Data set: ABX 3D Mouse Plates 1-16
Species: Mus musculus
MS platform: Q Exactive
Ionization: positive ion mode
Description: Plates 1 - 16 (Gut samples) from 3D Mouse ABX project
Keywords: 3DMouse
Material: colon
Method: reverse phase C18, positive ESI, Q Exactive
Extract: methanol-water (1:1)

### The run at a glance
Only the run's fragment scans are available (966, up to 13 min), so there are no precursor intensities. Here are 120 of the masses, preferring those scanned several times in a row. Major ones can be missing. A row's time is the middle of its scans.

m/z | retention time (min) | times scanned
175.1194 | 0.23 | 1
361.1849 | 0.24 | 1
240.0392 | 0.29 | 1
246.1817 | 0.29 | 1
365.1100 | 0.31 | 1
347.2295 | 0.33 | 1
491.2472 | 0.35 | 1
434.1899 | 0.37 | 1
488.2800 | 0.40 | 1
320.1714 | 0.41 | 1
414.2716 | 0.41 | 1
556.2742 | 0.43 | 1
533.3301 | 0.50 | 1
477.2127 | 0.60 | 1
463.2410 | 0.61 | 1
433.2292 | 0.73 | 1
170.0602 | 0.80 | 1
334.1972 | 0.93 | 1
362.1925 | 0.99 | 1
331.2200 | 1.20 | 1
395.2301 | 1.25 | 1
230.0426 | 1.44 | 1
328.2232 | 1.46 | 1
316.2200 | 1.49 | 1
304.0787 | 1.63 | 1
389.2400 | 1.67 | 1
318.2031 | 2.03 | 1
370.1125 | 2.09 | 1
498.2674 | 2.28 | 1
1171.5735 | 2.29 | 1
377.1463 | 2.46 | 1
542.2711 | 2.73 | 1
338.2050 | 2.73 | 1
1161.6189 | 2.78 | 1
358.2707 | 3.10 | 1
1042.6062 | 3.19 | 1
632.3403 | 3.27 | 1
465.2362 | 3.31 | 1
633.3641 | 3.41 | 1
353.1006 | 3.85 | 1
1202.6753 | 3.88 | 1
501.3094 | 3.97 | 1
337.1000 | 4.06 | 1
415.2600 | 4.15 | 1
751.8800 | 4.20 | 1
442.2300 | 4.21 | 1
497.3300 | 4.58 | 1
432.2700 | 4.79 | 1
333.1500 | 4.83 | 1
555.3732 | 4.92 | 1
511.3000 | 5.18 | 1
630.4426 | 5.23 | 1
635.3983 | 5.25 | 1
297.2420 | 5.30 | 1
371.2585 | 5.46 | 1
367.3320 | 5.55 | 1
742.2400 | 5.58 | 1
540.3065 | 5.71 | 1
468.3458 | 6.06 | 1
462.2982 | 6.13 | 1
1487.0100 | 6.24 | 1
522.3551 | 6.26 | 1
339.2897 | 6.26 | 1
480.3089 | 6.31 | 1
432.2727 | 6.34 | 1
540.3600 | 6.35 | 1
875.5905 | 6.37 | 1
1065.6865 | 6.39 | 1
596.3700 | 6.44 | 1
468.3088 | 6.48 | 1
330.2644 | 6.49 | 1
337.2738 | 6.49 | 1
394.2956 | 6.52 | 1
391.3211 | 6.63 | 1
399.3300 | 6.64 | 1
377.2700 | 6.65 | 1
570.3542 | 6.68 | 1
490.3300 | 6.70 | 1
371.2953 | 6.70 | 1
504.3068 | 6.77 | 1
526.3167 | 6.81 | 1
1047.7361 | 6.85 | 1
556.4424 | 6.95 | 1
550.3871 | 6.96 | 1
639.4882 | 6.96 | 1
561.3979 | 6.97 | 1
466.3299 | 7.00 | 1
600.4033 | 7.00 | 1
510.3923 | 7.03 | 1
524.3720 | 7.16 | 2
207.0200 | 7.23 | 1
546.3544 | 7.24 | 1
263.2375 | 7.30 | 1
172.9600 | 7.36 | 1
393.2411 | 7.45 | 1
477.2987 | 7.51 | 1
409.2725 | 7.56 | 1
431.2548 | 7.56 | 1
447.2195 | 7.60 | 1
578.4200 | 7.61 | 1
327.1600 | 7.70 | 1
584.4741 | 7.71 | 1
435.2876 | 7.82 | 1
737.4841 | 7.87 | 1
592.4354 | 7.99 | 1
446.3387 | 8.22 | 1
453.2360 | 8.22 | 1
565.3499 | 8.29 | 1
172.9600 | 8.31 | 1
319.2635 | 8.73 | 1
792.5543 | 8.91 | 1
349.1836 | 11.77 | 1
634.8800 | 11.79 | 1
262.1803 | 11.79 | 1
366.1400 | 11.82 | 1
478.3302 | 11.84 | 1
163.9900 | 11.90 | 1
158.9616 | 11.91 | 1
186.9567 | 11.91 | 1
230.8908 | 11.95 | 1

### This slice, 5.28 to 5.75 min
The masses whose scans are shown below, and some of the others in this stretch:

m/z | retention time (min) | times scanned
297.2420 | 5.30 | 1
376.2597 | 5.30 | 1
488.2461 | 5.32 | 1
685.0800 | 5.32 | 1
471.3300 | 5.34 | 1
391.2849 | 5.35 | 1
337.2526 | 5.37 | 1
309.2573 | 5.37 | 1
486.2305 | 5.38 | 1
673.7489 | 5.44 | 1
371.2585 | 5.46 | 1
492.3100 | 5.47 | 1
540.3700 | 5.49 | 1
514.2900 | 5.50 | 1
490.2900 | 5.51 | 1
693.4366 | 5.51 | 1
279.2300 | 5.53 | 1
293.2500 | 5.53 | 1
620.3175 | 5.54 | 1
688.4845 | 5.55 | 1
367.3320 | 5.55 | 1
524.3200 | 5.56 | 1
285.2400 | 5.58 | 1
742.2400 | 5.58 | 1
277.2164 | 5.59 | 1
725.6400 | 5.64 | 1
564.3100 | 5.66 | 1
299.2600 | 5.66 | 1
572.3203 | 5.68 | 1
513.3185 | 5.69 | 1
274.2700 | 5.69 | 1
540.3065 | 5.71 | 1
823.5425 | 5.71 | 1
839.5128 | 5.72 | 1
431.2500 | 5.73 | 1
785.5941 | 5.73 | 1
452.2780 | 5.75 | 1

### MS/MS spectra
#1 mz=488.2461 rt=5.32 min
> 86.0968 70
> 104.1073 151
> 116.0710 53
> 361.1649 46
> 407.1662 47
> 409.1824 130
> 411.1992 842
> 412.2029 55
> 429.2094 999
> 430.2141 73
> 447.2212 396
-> Low-mass fragments fit 116.0710 C5H10NO2+, 104.1073 C5H14NO+, 86.0968 C5H12N+.

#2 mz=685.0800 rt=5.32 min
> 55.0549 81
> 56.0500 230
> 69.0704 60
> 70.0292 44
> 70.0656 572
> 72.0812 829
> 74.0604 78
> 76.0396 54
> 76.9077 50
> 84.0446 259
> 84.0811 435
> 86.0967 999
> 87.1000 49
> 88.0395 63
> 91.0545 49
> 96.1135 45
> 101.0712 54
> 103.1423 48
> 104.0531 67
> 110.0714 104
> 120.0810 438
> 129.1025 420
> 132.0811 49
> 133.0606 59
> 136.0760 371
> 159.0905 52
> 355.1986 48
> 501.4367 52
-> Low-mass fragments fit 136.0760 C8H10NO+, 129.1025 C6H13N2O+, 120.0810 C8H10N+, 110.0714 C5H8N3+, 101.0712 C4H9N2O+, 88.0395 C3H6NO2+, 86.0967 C5H12N+, 84.0811 C5H10N+, 84.0446 C4H6NO+, 76.0396 C2H6NO2+, 74.0604 C3H8NO+, 72.0812 C4H10N+, 70.0656 C4H8N+, 69.0704 C5H9+, 56.0500 C3H6N+, 55.0549 C4H7+. Tentative formulas, best first: C29H21N2O18+ 0.11.

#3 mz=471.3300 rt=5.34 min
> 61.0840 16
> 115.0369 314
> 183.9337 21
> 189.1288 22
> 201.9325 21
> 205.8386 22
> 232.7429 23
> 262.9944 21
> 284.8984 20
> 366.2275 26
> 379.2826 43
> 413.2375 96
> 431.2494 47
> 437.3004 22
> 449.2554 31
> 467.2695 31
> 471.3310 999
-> C24H48NaO7+; most likely C24H48O7 as [M+Na]+. No structure assigned.
Fragment ions: m/z 115.0369 C3H8NaO3+; m/z 189.1288 C13H17O+; m/z 379.2826 C21H40NaO4+ (C3H8O3 lost); m/z 471.3310 C24H48NaO7+ precursor

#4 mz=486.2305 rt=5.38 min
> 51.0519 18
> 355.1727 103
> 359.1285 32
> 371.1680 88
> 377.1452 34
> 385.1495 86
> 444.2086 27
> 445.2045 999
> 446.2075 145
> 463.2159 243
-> Tentative formulas, best first: C18H36N3O12+ 0.09.

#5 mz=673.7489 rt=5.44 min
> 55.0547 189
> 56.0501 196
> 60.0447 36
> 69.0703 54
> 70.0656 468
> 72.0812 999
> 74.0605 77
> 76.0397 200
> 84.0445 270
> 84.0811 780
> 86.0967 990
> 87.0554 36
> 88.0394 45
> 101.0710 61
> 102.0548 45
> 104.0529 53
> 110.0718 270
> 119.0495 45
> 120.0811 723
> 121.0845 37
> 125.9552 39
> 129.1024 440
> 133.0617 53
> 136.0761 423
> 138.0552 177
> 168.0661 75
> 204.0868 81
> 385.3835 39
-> Low-mass fragments fit 168.0661 C8H10NO3+, 138.0552 C7H8NO2+, 136.0761 C8H10NO+, 129.1024 C6H13N2O+, 120.0811 C8H10N+, 110.0718 C5H8N3+, 101.0710 C4H9N2O+, 86.0967 C5H12N+, 84.0811 C5H10N+, 84.0445 C4H6NO+, 76.0397 C2H6NO2+, 74.0605 C3H8NO+, 72.0812 C4H10N+, 70.0656 C4H8N+, 69.0703 C5H9+, 56.0501 C3H6N+, 55.0547 C4H7+.

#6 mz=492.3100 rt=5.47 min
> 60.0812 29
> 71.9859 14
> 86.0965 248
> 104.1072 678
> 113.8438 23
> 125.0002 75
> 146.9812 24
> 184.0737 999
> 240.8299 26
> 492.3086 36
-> Tentatively the lipid LPC 16:2 (C24H46NO7P, [M+H]+).
Fragment ions: m/z 86.0965 C5H12N+; m/z 104.1072 C5H14NO+; m/z 125.0002 C2H6O4P+; m/z 184.0737 C5H15NO4P+; m/z 492.3086 C24H47NO7P+ precursor

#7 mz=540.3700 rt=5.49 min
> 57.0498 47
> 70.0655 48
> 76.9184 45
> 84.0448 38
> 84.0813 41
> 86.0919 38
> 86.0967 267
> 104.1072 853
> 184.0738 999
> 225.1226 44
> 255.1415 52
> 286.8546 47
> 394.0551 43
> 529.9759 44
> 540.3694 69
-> Low-mass fragments fit 104.1072 C5H14NO+, 86.0967 C5H12N+. Tentative formulas, best first: C33H50NO5+ 0.34.

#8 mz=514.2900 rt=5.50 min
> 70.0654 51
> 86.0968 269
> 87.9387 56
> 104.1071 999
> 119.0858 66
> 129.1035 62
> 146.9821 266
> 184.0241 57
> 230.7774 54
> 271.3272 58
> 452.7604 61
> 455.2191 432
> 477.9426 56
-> Comes out with scan 6, and together they fit one molecule, C24H46NO7P, as [M+H]+ there and [M+Na]+ here. Lipid LPC 16:2 (C24H46NO7P, [M+Na]+); chains and positions are not fixed.
Fragment ions: m/z 70.0654 C4H8N+; m/z 86.0968 C5H12N+; m/z 104.1071 C5H14NO+; m/z 119.0858 C9H11+; m/z 146.9821 C2H5NaO4P+; m/z 455.2191 C21H37NaO7P+ (C3H9N lost)

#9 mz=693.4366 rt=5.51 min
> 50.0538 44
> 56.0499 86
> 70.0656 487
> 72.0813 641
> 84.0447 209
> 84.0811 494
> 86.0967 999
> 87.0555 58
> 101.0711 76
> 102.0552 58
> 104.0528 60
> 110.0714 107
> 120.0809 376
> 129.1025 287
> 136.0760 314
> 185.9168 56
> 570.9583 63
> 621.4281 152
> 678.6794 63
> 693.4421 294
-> Low-mass fragments fit 136.0760 C8H10NO+, 129.1025 C6H13N2O+, 120.0809 C8H10N+, 110.0714 C5H8N3+, 102.0552 C4H8NO2+, 101.0711 C4H9N2O+, 87.0555 C3H7N2O+, 86.0967 C5H12N+, 84.0811 C5H10N+, 84.0447 C4H6NO+, 72.0813 C4H10N+, 70.0656 C4H8N+, 56.0499 C3H6N+.

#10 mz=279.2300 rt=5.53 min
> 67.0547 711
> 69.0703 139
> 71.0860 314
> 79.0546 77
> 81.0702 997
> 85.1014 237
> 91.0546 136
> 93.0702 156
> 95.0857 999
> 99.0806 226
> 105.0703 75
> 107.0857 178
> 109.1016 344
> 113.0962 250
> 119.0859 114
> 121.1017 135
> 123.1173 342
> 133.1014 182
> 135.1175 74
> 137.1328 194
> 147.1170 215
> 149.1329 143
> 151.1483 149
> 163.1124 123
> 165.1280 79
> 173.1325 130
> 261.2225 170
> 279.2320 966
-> Low-mass fragments fit 147.1170 C11H15+, 113.0962 C7H13O+, 99.0806 C6H11O+, 85.1014 C6H13+, 79.0546 C6H7+, 71.0860 C5H11+, 69.0703 C5H9+, 67.0547 C5H7+. Tentative formulas, best first: C16H32NaO2+ 0.17.

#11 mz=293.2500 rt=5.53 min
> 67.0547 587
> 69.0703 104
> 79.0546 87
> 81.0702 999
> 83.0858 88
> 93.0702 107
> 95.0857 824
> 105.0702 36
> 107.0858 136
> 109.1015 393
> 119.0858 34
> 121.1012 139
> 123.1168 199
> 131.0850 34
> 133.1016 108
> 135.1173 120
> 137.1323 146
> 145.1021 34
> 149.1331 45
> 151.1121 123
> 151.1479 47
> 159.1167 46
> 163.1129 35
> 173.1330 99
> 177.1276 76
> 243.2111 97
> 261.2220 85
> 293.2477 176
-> C19H33O2+; most likely C19H32O2 as [M+H]+. No structure assigned.
Fragment ions: m/z 67.0547 C5H7+; m/z 69.0703 C5H9+; m/z 79.0546 C6H7+; m/z 81.0702 C6H9+; m/z 83.0858 C6H11+; m/z 93.0702 C7H9+; m/z 95.0857 C7H11+ (C12H22O2 lost); m/z 107.0858 C8H11+ (C11H22O2 lost); m/z 109.1015 C8H13+ (C11H20O2 lost); m/z 121.1012 C9H13+ (C10H20O2 lost); m/z 123.1168 C9H15+ (C10H18O2 lost); m/z 133.1016 C10H13+ (C9H20O2 lost); m/z 135.1173 C10H15+ (C9H18O2 lost); m/z 137.1323 C10H17+ (C9H16O2 lost); m/z 149.1331 C11H17+ (C8H16O2 lost); m/z 151.1121 C10H15O+ (C9H18O lost); m/z 151.1479 C11H19+ (C8H14O2 lost); m/z 159.1167 C12H15+; m/z 177.1276 C12H17O+ (C7H16O lost); m/z 243.2111 C18H27+; m/z 261.2220 C18H29O+ (CH4O lost); m/z 293.2477 C19H33O2+ precursor

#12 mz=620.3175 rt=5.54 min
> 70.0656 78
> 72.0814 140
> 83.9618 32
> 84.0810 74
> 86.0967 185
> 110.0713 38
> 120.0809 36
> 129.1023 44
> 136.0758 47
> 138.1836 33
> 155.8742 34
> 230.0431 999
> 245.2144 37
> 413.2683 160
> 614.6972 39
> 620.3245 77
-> Low-mass fragments fit 86.0967 C5H12N+, 84.0810 C5H10N+, 72.0814 C4H10N+, 70.0656 C4H8N+.

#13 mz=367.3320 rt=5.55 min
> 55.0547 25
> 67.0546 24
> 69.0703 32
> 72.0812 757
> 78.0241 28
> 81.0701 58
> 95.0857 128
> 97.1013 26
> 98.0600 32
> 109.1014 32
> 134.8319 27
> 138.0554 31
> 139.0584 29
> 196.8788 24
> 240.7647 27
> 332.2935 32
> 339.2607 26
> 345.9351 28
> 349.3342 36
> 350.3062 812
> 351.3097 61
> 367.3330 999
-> Tentatively the lipid FA 18:2;O amide of putrescine (C22H42N2O2, [M+H]+).
Fragment ions: m/z 69.0703 C5H9+; m/z 72.0812 C4H10N+; m/z 81.0701 C6H9+; m/z 95.0857 C7H11+; m/z 98.0600 C5H8NO+; m/z 350.3062 C22H40NO2+ (NH3 lost); m/z 367.3330 C22H43N2O2+ precursor

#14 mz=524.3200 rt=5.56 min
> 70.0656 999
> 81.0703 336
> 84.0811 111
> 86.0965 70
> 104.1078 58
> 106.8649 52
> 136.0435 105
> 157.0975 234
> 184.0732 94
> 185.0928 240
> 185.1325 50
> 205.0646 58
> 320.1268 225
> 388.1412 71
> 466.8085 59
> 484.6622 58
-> Low-mass fragments fit 157.0975 C7H13N2O2+, 104.1078 C5H14NO+, 86.0965 C5H12N+, 84.0811 C5H10N+, 81.0703 C6H9+, 70.0656 C4H8N+.

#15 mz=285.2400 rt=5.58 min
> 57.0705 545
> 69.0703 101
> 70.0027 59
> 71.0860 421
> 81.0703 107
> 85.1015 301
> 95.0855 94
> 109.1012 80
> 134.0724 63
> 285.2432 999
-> Best ion formula, uncertain: C17H33O3+.
Fragment ions: m/z 57.0705 C4H9+; m/z 69.0703 C5H9+; m/z 71.0860 C5H11+; m/z 81.0703 C6H9+; m/z 85.1015 C6H13+; m/z 95.0855 C7H11+ (C10H22O3 lost); m/z 109.1012 C8H13+ (C9H20O3 lost); m/z 285.2432 C17H33O3+ precursor

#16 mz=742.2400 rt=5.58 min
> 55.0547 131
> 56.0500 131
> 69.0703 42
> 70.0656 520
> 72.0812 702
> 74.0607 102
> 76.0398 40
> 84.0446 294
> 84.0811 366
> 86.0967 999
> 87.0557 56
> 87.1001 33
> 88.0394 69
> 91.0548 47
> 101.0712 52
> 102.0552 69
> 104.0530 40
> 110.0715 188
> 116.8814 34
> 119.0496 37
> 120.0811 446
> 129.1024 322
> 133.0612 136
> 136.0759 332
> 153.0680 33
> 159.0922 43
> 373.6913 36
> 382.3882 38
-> Low-mass fragments fit 136.0759 C8H10NO+, 129.1024 C6H13N2O+, 120.0811 C8H10N+, 110.0715 C5H8N3+, 102.0552 C4H8NO2+, 101.0712 C4H9N2O+, 88.0394 C3H6NO2+, 87.0557 C3H7N2O+, 86.0967 C5H12N+, 84.0811 C5H10N+, 84.0446 C4H6NO+, 74.0607 C3H8NO+, 72.0812 C4H10N+, 70.0656 C4H8N+, 56.0500 C3H6N+, 55.0547 C4H7+.

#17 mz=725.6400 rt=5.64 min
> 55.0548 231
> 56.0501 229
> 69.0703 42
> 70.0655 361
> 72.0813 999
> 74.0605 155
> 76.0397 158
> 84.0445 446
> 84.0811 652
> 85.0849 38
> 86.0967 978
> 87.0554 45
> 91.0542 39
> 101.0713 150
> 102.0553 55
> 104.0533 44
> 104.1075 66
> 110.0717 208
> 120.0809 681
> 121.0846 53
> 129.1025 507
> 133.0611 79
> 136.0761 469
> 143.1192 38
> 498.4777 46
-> Tentative formulas, best first: C43H85N2O6+ 0.66. Assuming C43H85N2O6+: assigned ions: 136.0761 C8H10NO+, 133.0611 C4H9N2O3+, 129.1025 C6H13N2O+, 120.0809 C8H10N+, 104.1075 C5H14NO+, 102.0553 C4H8NO2+, 101.0713 C4H9N2O+, 87.0554 C3H7N2O+, 86.0967 C5H12N+, 84.0811 C5H10N+, 84.0445 C4H6NO+, 76.0397 C2H6NO2+, 74.0605 C3H8NO+, 72.0813 C4H10N+, 70.0655 C4H8N+, 69.0703 C5H9+, 56.0501 C3H6N+, 55.0548 C4H7+.

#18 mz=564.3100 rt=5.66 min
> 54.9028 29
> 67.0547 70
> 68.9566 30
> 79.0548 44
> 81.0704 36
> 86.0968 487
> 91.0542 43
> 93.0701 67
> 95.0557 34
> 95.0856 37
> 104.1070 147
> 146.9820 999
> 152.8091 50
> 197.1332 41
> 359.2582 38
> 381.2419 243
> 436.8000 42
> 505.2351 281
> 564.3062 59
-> Low-mass fragments fit 104.1070 C5H14NO+, 93.0701 C7H9+, 86.0968 C5H12N+, 67.0547 C5H7+.

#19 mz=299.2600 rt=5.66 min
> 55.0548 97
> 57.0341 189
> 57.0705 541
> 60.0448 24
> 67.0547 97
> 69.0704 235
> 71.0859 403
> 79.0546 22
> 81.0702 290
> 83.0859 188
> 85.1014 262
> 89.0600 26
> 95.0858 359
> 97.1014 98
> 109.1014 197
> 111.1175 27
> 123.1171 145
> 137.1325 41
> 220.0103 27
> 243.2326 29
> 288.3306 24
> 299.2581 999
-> Tentatively the lipid MG 15:0 (C18H36O4, [M+H-H2O]+).
Fragment ions: m/z 55.0548 C4H7+; m/z 57.0341 C3H5O+; m/z 57.0705 C4H9+; m/z 67.0547 C5H7+; m/z 69.0704 C5H9+; m/z 71.0859 C5H11+; m/z 79.0546 C6H7+; m/z 81.0702 C6H9+; m/z 83.0859 C6H11+; m/z 85.1014 C6H13+; m/z 95.0858 C7H11+; m/z 97.1014 C7H13+; m/z 109.1014 C8H13+ (C10H22O3 lost); m/z 111.1175 C8H15+ (C10H20O3 lost); m/z 123.1171 C9H15+ (C9H20O3 lost); m/z 137.1325 C10H17+ (C8H18O3 lost); m/z 243.2326 C15H31O2+ (C3H4O lost); m/z 299.2581 C18H35O3+ precursor

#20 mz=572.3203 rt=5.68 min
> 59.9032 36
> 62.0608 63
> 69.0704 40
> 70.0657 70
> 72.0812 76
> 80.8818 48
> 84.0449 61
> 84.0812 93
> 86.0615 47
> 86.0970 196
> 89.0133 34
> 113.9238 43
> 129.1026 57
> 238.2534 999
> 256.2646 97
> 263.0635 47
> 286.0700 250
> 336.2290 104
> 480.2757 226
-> Low-mass fragments fit 129.1026 C6H13N2O+, 86.0970 C5H12N+, 84.0812 C5H10N+, 84.0449 C4H6NO+, 72.0812 C4H10N+, 70.0657 C4H8N+, 62.0608 C2H8NO+.

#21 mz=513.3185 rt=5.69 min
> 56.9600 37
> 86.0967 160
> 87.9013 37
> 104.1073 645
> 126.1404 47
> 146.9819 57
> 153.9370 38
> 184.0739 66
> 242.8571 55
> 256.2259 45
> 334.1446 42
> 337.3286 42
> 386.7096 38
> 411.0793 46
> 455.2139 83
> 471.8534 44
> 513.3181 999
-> Low-mass fragments fit 104.1073 C5H14NO+, 86.0967 C5H12N+.

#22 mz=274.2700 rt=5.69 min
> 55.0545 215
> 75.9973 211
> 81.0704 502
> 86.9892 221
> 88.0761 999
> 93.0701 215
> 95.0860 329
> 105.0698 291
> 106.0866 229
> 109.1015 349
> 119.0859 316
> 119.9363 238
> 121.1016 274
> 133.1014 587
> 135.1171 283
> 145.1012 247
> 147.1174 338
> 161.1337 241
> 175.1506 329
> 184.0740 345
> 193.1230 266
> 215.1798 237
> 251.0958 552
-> Low-mass fragments fit 55.0545 C4H7+.

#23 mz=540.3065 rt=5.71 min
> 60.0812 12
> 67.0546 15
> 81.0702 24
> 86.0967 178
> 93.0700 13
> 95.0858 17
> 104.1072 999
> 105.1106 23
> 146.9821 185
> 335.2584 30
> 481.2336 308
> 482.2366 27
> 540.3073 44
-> C26H48NNaO7P+; most likely C26H48NO7P as [M+Na]+. No structure assigned. Class: Glycerophospholipids.
Fragment ions: m/z 86.0967 C5H12N+; m/z 104.1072 C5H14NO+; m/z 146.9821 C2H5NaO4P+; m/z 481.2336 C23H39NaO7P+ (C3H9N lost); m/z 540.3073 C26H48NNaO7P+ precursor

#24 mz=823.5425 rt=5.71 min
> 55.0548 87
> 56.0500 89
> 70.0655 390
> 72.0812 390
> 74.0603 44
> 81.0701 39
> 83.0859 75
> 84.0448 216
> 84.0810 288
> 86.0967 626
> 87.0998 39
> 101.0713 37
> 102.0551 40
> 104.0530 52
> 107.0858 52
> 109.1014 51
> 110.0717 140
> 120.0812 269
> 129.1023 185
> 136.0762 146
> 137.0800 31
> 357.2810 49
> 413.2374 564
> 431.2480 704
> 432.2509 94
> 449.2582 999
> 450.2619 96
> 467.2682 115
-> Low-mass fragments fit 136.0762 C8H10NO+, 129.1023 C6H13N2O+, 120.0812 C8H10N+, 110.0717 C5H8N3+, 109.1014 C8H13+, 107.0858 C8H11+, 86.0967 C5H12N+, 84.0810 C5H10N+, 84.0448 C4H6NO+, 83.0859 C6H11+, 72.0812 C4H10N+, 70.0655 C4H8N+, 56.0500 C3H6N+, 55.0548 C4H7+.

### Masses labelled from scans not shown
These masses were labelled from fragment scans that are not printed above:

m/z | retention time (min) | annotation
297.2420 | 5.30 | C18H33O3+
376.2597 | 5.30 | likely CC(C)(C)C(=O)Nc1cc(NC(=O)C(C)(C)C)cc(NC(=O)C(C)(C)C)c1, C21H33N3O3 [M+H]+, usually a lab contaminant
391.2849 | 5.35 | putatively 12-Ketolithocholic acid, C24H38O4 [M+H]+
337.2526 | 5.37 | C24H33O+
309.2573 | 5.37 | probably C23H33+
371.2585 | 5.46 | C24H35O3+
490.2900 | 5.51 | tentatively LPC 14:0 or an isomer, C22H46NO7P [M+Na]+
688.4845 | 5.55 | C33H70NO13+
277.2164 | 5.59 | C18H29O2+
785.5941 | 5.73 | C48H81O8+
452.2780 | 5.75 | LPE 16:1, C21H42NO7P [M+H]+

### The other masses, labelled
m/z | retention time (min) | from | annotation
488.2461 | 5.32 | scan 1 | unknown
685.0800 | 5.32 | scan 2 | unknown
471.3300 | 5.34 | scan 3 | probably C24H48O7 [M+Na]+
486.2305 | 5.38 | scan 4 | unknown
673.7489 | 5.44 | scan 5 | unknown
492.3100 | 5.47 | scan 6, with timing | probably [M+H]+ of the molecule that gives 514.2900 (LPC 16:2)
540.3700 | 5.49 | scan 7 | unknown
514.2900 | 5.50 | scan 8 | LPC 16:2, C24H46NO7P [M+Na]+
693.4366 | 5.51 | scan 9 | unknown
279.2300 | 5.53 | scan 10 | unknown
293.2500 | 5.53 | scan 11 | probably C19H32O2 [M+H]+
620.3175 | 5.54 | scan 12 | unknown
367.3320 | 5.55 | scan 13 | tentatively FA 18:2;O amide of putrescine, C22H42N2O2 [M+H]+
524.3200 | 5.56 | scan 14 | unknown
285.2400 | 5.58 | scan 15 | tentatively C17H33O3+
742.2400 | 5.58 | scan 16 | unknown
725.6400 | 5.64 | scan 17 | unknown
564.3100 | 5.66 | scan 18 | unknown
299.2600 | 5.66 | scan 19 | tentatively MG 15:0, C18H36O4 [M+H-H2O]+
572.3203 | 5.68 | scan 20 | unknown
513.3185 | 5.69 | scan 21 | unknown
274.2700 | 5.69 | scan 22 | unknown
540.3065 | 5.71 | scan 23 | probably C26H48NO7P [M+Na]+
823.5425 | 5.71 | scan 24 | unknown
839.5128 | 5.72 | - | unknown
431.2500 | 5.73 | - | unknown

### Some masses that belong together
- At 5.50 min, 2 masses probably come from one molecule, LPC 16:2 (C24H46NO7P): 514.2900 [M+Na]+ and 492.3100 [M+H]+.